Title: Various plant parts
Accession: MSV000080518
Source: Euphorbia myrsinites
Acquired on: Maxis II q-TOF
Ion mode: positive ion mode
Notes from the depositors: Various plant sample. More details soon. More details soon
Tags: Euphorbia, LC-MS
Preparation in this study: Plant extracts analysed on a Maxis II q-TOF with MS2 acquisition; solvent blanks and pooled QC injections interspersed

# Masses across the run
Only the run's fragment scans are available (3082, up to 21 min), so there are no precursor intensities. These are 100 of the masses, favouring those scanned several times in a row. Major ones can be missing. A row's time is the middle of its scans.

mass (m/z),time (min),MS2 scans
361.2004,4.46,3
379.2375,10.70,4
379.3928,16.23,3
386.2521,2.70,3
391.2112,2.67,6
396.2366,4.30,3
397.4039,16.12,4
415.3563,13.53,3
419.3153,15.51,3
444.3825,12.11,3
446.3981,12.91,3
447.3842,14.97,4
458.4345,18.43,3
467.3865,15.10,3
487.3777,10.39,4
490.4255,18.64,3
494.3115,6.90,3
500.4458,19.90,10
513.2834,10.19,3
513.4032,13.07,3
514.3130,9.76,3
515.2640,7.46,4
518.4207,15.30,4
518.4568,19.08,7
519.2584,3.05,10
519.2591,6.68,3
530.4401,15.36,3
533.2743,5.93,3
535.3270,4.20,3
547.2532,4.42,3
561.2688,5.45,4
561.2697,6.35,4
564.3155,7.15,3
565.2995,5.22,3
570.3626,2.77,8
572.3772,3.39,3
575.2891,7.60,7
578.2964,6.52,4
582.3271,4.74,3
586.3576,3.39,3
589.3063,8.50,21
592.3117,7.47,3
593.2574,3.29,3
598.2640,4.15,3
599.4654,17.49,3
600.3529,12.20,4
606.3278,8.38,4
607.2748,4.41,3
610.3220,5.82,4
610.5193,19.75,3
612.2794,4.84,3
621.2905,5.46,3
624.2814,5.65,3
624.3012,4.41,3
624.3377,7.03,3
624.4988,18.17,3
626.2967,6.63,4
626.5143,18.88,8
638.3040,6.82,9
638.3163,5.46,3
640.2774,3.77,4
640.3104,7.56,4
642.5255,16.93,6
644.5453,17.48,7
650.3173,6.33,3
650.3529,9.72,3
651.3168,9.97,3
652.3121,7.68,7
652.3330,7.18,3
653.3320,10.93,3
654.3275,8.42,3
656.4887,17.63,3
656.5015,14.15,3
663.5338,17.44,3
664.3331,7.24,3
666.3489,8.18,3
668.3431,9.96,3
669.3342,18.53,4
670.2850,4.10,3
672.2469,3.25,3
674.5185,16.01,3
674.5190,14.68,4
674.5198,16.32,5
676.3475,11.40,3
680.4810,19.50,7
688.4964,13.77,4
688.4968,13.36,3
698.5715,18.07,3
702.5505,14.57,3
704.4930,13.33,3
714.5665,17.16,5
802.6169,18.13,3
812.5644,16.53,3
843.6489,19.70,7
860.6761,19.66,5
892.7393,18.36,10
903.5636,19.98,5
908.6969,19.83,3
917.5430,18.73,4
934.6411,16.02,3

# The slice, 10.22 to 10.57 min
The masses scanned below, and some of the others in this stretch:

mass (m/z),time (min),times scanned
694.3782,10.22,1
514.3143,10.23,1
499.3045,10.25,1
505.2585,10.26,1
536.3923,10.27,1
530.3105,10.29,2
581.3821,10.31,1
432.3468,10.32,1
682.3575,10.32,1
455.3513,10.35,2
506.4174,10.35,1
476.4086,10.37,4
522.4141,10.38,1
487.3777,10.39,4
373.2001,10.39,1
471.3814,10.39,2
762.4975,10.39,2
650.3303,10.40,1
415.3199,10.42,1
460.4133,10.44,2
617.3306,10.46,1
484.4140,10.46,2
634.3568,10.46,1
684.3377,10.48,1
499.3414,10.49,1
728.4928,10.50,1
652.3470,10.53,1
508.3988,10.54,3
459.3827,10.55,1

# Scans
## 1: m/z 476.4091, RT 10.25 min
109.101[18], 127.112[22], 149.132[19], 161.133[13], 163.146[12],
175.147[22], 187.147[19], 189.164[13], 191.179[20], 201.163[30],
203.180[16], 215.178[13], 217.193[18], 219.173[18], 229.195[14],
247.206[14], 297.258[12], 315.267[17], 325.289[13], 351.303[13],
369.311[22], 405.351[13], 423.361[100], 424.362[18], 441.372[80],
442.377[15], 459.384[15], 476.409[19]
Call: Ion formula C30H54NO3+; adduct and structure open. Confidence 1.00.
Peak assignments: 476.409 C30H54NO3+ precursor | 459.384 C30H51O3+ (loss of NH3) | 441.372 C30H49O2+ (loss of H2O + NH3) | 423.361 C30H47O+ (loss of 2 H2O + NH3) | 405.351 C30H45+ | 315.267 C22H35O+ (loss of C8H19NO2) | 229.195 C17H25+ | 219.173 C15H23O+ | 217.193 C16H25+ | 215.178 C16H23+ | 203.180 C15H23+ | 201.163 C15H21+ | 191.179 C14H23+ | 189.164 C14H21+ | 187.147 C14H19+ | 175.147 C13H19+ | 127.112 C8H15O+ | 109.101 C8H13+

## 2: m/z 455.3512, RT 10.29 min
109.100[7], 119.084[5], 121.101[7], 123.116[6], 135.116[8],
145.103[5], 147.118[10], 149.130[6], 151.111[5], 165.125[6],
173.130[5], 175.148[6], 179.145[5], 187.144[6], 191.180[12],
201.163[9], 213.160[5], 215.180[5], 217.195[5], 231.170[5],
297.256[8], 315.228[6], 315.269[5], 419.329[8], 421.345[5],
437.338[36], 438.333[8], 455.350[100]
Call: Ion formula C30H47O3+; adduct and structure open. Confidence 1.00.
Peak assignments: 455.350 C30H47O3+ precursor | 437.338 C30H45O2+ (loss of H2O) | 419.329 C30H43O+ (loss of 2 H2O) | 315.269 C22H35O+ (loss of C8H12O2) | 297.256 C22H33+ (loss of C8H14O3) | 201.163 C15H21+ | 191.180 C14H23+ | 175.148 C13H19+ | 151.111 C10H15O+ | 135.116 C10H15+ | 123.116 C9H15+ | 119.084 C9H11+ | 109.100 C8H13+

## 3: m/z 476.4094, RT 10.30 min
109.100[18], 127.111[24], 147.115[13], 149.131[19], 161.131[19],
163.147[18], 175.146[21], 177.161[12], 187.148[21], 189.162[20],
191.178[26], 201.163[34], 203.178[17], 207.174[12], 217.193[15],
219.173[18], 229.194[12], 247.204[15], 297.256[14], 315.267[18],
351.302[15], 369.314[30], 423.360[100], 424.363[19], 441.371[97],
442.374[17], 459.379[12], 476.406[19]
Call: Ion C30H54NO3+, likely [M+NH4]+ of C30H50O3; structure open. Confidence 0.99.
Peak assignments: 476.406 C30H54NO3+ precursor | 459.379 C30H51O3+ (loss of NH3) | 441.371 C30H49O2+ (loss of H2O + NH3) | 423.360 C30H47O+ (loss of 2 H2O + NH3) | 315.267 C22H35O+ (loss of C8H19NO2) | 247.204 C17H27O+ | 229.194 C17H25+ | 219.173 C15H23O+ | 217.193 C16H25+ | 207.174 C14H23O+ | 203.178 C15H23+ | 201.163 C15H21+ | 191.178 C14H23+ | 189.162 C14H21+ | 187.148 C14H19+ | 175.146 C13H19+ | 163.147 C12H19+ | 147.115 C11H15+ | 127.111 C8H15O+ | 109.100 C8H13+

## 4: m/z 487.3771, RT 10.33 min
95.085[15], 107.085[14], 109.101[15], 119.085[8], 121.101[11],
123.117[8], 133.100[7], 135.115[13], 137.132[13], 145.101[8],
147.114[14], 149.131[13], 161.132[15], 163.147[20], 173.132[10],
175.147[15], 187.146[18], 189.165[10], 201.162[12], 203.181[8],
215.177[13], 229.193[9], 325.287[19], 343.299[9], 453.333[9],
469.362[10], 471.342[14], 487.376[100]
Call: Ion formula C31H51O4+; adduct and structure open. Confidence 1.00.
Peak assignments: 487.376 C31H51O4+ precursor | 471.342 C30H47O4+ (loss of CH4) | 453.333 C30H45O3+ | 343.299 C24H39O+ (loss of C7H12O3) | 325.287 C24H37+ (loss of C7H14O4) | 229.193 C17H25+ | 187.146 C14H19+ | 175.147 C13H19+ | 173.132 C13H17+ | 163.147 C12H19+ | 145.101 C11H13+ | 137.132 C10H17+ | 123.117 C9H15+ | 119.085 C9H11+ | 109.101 C8H13+ | 107.085 C8H11+ | 95.085 C7H11+

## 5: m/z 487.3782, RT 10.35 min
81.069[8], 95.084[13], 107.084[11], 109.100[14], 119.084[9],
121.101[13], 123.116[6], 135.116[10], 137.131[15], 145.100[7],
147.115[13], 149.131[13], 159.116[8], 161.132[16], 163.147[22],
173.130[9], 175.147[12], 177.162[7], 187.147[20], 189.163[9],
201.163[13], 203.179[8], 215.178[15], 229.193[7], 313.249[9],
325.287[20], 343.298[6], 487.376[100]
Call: Ion formula C31H51O4+; adduct and structure open. Confidence 1.00.
Peak assignments: 487.376 C31H51O4+ precursor | 343.298 C24H39O+ (loss of C7H12O3) | 325.287 C24H37+ (loss of C7H14O4) | 313.249 C22H33O+ (loss of C9H18O3) | 229.193 C17H25+ | 215.178 C16H23+ | 203.179 C15H23+ | 201.163 C15H21+ | 189.163 C14H21+ | 187.147 C14H19+ | 177.162 C13H21+ | 175.147 C13H19+ | 163.147 C12H19+ | 159.116 C12H15+ | 147.115 C11H15+ | 145.100 C11H13+ | 137.131 C10H17+ | 135.116 C10H15+ | 123.116 C9H15+ | 119.084 C9H11+ | 109.100 C8H13+ | 107.084 C8H11+ | 95.084 C7H11+ | 81.069 C6H9+

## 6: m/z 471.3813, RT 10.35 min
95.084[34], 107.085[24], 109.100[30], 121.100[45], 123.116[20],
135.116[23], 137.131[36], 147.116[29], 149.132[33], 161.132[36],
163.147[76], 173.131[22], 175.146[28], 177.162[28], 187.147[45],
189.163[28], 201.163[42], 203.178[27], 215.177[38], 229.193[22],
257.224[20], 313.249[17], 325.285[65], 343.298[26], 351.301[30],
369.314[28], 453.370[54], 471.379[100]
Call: Ion formula C31H51O3+; adduct and structure open. Confidence 1.00. Likely class: Steroids and steroid derivatives.
Peak assignments: 471.379 C31H51O3+ precursor | 453.370 C31H49O2+ (loss of H2O) | 369.314 C26H41O+ (loss of C5H10O2) | 351.301 C26H39+ (loss of C5H12O3) | 343.298 C24H39O+ (loss of C7H12O2) | 313.249 C22H33O+ (loss of C9H18O2) | 257.224 C19H29+ | 229.193 C17H25+ | 215.177 C16H23+ | 203.178 C15H23+ | 201.163 C15H21+ | 189.163 C14H21+ | 187.147 C14H19+ | 175.146 C13H19+ | 173.131 C13H17+ | 163.147 C12H19+ | 147.116 C11H15+ | 137.131 C10H17+ | 135.116 C10H15+ | 123.116 C9H15+ | 109.100 C8H13+ | 107.085 C8H11+ | 95.084 C7H11+

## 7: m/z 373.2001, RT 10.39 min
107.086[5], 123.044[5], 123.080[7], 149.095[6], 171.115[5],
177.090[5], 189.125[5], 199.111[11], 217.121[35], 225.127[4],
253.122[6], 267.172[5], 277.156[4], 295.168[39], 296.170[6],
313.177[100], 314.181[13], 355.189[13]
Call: Ion formula C22H29O5+; adduct and structure open. Confidence 1.00.
Peak assignments: 355.189 C22H27O4+ (loss of H2O) | 313.177 C20H25O3+ (loss of C2H4O2) | 295.168 C20H23O2+ (loss of C2H6O3) | 277.156 C20H21O+ | 267.172 C19H23O+ (loss of C3H6O4) | 253.122 C17H17O2+ (loss of C5H12O3) | 225.127 C16H17O+ (loss of C6H12O4) | 217.121 C14H17O2+ (loss of C8H12O3) | 199.111 C14H15O+ (loss of C8H14O4) | 177.090 C11H13O2+ (loss of C11H16O3) | 171.115 C13H15+ | 149.095 C10H13O+ | 123.080 C8H11O+ | 123.044 C7H7O2+ | 107.086 C8H11+

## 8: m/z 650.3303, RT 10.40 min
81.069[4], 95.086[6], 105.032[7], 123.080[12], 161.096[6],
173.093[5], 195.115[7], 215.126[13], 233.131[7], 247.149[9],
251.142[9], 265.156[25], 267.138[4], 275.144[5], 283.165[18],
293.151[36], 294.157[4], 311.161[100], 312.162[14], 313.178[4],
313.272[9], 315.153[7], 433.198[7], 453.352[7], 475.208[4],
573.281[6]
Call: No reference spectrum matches. No confident formula. By mass alone: 123.080 C8H11O+, 95.086 C7H11+.

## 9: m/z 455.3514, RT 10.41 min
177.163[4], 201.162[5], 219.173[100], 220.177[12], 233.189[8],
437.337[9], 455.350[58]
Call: Ion formula C30H47O3+; adduct and structure open. Confidence 0.96.
Peak assignments: 455.350 C30H47O3+ precursor | 437.337 C30H45O2+ (loss of H2O) | 233.189 C16H25O+ | 219.173 C15H23O+ | 201.162 C15H21+ | 177.163 C13H21+

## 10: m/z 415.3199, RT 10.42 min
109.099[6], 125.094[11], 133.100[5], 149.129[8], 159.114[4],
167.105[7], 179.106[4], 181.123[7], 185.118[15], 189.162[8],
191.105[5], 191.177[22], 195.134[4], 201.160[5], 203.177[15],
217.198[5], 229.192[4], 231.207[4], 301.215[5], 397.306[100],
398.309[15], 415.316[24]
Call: Ion formula C27H43O3+; adduct and structure open. Confidence 0.95.
Peak assignments: 415.316 C27H43O3+ precursor | 397.306 C27H41O2+ (loss of H2O) | 301.215 C20H29O2+ (loss of C7H14O) | 191.105 C12H15O2+ | 189.162 C14H21+ | 179.106 C11H15O2+

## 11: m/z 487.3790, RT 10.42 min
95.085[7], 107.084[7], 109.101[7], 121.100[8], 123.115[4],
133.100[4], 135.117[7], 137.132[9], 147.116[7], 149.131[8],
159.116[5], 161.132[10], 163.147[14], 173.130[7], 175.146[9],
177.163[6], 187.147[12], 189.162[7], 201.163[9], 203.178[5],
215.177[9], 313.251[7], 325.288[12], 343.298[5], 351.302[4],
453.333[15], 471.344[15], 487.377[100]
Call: Ion formula C31H51O4+; adduct and structure open. Confidence 1.00.
Peak assignments: 487.377 C31H51O4+ precursor | 471.344 C30H47O4+ (loss of CH4) | 453.333 C30H45O3+ | 351.302 C26H39+ (loss of C5H12O4) | 343.298 C24H39O+ (loss of C7H12O3) | 325.288 C24H37+ (loss of C7H14O4) | 313.251 C22H33O+ (loss of C9H18O3) | 215.177 C16H23+ | 203.178 C15H23+ | 201.163 C15H21+ | 189.162 C14H21+ | 187.147 C14H19+ | 177.163 C13H21+ | 175.146 C13H19+ | 163.147 C12H19+ | 159.116 C12H15+ | 147.116 C11H15+ | 137.132 C10H17+ | 135.117 C10H15+ | 123.115 C9H15+ | 109.101 C8H13+ | 107.084 C8H11+ | 95.085 C7H11+

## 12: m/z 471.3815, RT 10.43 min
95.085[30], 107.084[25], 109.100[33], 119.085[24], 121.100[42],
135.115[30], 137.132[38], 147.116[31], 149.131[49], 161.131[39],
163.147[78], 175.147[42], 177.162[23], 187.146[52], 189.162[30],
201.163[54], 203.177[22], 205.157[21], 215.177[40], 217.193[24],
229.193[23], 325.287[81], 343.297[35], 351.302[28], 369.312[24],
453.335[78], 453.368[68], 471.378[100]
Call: Ion formula C31H51O3+; adduct and structure open. Confidence 1.00. Likely class: Steroids and steroid derivatives.
Peak assignments: 471.378 C31H51O3+ precursor | 453.368 C31H49O2+ (loss of H2O) | 369.312 C26H41O+ (loss of C5H10O2) | 351.302 C26H39+ (loss of C5H12O3) | 343.297 C24H39O+ (loss of C7H12O2) | 325.287 C24H37+ (loss of C7H14O3) | 229.193 C17H25+ | 217.193 C16H25+ | 215.177 C16H23+ | 205.157 C14H21O+ | 201.163 C15H21+ | 189.162 C14H21+ | 187.146 C14H19+ | 175.147 C13H19+ | 163.147 C12H19+ | 147.116 C11H15+ | 137.132 C10H17+ | 135.115 C10H15+ | 119.085 C9H11+ | 109.100 C8H13+ | 107.084 C8H11+ | 95.085 C7H11+

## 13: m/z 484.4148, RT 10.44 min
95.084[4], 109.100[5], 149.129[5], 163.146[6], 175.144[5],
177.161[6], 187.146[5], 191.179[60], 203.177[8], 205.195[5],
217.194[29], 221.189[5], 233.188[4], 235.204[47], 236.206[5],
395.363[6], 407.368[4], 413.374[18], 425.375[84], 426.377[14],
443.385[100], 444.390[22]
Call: Ion formula probably C32H54NO2+. Confidence 0.82.
Peak assignments: 443.385 C30H51O2+ (loss of C2H3N) | 425.375 C30H49O+ (loss of C2H5NO) | 413.374 C29H49O+ (loss of C3H5NO) | 407.368 C30H47+ (loss of C2H7NO2) | 235.204 C16H27O+ | 233.188 C16H25O+ | 221.189 C15H25O+ | 217.194 C16H25+ | 205.195 C15H25+ | 191.179 C14H23+ | 187.146 C14H19+ | 163.146 C12H19+ | 109.100 C8H13+ | 95.084 C7H11+

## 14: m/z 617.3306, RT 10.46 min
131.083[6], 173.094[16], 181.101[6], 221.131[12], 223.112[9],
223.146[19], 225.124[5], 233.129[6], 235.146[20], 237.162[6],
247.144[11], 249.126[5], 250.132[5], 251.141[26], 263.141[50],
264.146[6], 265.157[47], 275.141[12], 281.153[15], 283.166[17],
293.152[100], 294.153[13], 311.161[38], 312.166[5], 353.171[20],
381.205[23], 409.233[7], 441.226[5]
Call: Ion C34H49O10+, likely [M+H]+ of C34H48O10; structure open. Confidence 0.76.
Peak assignments: 441.226 C26H33O6+ (loss of C8H16O4) | 409.233 C26H33O4+ | 381.205 C24H29O4+ | 353.171 C22H25O4+ | 311.161 C20H23O3+ | 293.152 C20H21O2+ | 281.153 C19H21O2+ | 275.141 C20H19O+ | 265.157 C19H21O+ | 263.141 C19H19O+ | 251.141 C18H19O+ | 249.126 C18H17O+ | 237.162 C18H21+ | 235.146 C18H19+ | 223.146 C17H19+ | 221.131 C17H17+ | 181.101 C14H13+
Structure candidates for C34H48O10 [M+H]+, most likely first: Argutin f, C=CC(=C)C(CC1(C)C(C)CC(O)C23C(=CC(OC(=O)C=CC=CCCCCC)CC12)C(OC(C)=O)OC3OC(C)=O)OO: 0.10 | something else: 0.90

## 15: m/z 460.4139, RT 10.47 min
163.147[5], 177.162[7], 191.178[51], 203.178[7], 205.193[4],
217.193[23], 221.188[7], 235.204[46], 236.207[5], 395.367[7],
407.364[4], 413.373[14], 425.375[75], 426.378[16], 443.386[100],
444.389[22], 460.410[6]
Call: Ion formula C30H54NO2+; adduct and structure open. Confidence 1.00.
Peak assignments: 460.410 C30H54NO2+ precursor | 443.386 C30H51O2+ (loss of NH3) | 425.375 C30H49O+ (loss of H2O + NH3) | 407.364 C30H47+ (loss of 2 H2O + NH3) | 395.367 C29H47+ | 235.204 C16H27O+ | 221.188 C15H25O+ | 217.193 C16H25+ | 205.193 C15H25+ | 203.178 C15H23+ | 191.178 C14H23+ | 177.162 C13H21+ | 163.147 C12H19+

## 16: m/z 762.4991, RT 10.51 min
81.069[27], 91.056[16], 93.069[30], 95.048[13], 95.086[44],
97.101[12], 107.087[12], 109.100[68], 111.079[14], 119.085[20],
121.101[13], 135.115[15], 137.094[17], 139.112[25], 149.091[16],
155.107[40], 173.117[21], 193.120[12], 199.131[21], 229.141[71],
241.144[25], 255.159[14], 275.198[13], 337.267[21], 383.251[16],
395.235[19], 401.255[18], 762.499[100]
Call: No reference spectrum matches. No confident formula. By mass alone: 149.091 C5H13N2O3+, 139.112 C9H15O+, 119.085 C9H11+, 97.101 C7H13+, 95.086 C7H11+, 93.069 C7H9+, 81.069 C6H9+.

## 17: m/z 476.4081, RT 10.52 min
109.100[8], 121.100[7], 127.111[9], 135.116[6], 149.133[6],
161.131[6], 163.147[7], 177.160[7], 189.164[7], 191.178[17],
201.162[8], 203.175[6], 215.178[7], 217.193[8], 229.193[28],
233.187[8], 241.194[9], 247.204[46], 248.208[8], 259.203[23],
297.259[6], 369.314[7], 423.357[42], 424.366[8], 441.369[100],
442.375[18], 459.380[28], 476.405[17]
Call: Ion C30H54NO3+, likely [M+NH4]+ of C30H50O3; structure open. Confidence 0.98.
Peak assignments: 476.405 C30H54NO3+ precursor | 459.380 C30H51O3+ (loss of NH3) | 441.369 C30H49O2+ (loss of H2O + NH3) | 259.203 C18H27O+ | 247.204 C17H27O+ | 241.194 C18H25+ | 217.193 C16H25+ | 215.178 C16H23+ | 201.162 C15H21+ | 191.178 C14H23+ | 163.147 C12H19+ | 135.116 C10H15+ | 127.111 C8H15O+ | 109.100 C8H13+

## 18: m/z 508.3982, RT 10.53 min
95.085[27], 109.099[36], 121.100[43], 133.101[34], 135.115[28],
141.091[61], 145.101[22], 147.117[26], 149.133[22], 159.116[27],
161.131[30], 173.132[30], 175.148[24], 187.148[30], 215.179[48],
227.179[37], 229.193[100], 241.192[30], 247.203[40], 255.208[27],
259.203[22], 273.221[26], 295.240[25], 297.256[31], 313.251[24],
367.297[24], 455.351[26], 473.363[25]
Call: Ion C30H54NO5+, likely [M+NH4]+ of C30H50O5; structure open. Confidence 0.95.
Peak assignments: 473.363 C30H49O4+ (loss of H2O + NH3) | 455.351 C30H47O3+ (loss of 2 H2O + NH3) | 273.221 C19H29O+ | 259.203 C18H27O+ | 255.208 C19H27+ | 247.203 C17H27O+ | 229.193 C17H25+ | 227.179 C17H23+ | 215.179 C16H23+ | 187.148 C14H19+ | 175.148 C13H19+ | 173.132 C13H17+ | 159.116 C12H15+ | 147.117 C11H15+ | 145.101 C11H13+ | 141.091 C8H13O2+ | 95.085 C7H11+

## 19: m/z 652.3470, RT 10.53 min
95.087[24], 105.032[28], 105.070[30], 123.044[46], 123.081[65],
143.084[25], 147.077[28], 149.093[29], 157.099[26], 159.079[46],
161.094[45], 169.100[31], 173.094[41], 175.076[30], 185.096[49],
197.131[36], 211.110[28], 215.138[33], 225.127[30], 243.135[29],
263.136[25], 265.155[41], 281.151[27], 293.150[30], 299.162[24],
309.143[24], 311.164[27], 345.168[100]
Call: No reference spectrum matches. No confident formula. By mass alone: 169.100 C13H13+, 123.081 C8H11O+, 123.044 C7H7O2+, 105.070 C8H9+.

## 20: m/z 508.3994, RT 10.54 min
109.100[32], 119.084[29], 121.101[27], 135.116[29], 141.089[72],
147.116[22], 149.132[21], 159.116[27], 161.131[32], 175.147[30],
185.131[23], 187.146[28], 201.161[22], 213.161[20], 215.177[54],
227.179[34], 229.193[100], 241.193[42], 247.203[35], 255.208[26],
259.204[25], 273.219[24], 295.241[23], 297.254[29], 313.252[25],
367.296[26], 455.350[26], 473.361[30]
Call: Ion C30H54NO5+, likely [M+NH4]+ of C30H50O5; structure open. Confidence 0.95.
Peak assignments: 473.361 C30H49O4+ (loss of H2O + NH3) | 455.350 C30H47O3+ (loss of 2 H2O + NH3) | 273.219 C19H29O+ | 259.204 C18H27O+ | 255.208 C19H27+ | 247.203 C17H27O+ | 241.193 C18H25+ | 229.193 C17H25+ | 227.179 C17H23+ | 215.177 C16H23+ | 185.131 C14H17+ | 175.147 C13H19+ | 159.116 C12H15+ | 147.116 C11H15+ | 135.116 C10H15+ | 119.084 C9H11+ | 109.100 C8H13+

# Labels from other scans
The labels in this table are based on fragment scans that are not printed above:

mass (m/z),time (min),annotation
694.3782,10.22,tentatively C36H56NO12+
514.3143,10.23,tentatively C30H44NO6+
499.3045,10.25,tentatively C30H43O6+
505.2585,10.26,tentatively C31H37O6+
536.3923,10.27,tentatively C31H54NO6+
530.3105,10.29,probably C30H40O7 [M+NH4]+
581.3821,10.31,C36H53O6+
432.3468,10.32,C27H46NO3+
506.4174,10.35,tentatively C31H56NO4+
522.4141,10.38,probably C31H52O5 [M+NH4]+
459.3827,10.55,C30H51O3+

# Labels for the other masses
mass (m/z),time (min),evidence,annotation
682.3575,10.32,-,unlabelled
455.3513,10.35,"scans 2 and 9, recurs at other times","C30H47O3+ (perhaps background, or a peak's tail)"
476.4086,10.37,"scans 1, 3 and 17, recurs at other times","probably C30H50O3 [M+NH4]+ (perhaps background, or a peak's tail)"
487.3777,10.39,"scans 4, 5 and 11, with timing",probably [M+H-H2O]+ of the molecule that gives 522.4141 (C31H52O5)
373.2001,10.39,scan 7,C22H29O5+
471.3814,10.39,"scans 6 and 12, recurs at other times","C31H51O3+ (perhaps background, or a peak's tail)"
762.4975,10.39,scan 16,unlabelled
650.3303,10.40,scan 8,unlabelled
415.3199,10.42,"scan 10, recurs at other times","C27H43O3+ (perhaps background, or a peak's tail)"
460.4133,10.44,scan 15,C30H54NO2+
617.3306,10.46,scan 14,probably C34H48O10 [M+H]+
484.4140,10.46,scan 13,tentatively C32H54NO2+
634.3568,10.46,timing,probably [M+NH4]+ of the molecule that gives 617.3306 (C34H48O10)
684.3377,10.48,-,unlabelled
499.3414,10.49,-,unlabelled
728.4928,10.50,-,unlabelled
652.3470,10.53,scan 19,unlabelled
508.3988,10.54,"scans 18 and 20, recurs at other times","probably C30H50O5 [M+NH4]+ (perhaps background, or a peak's tail)"

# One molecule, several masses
- At 10.38 min, 2 masses probably come from one molecule, C31H52O5: 522.4141 [M+NH4]+ and 487.3777 [M+H-H2O]+.
- At 10.46 min, 2 masses probably come from one molecule, C34H48O10: 617.3306 [M+H]+ and 634.3568 [M+NH4]+.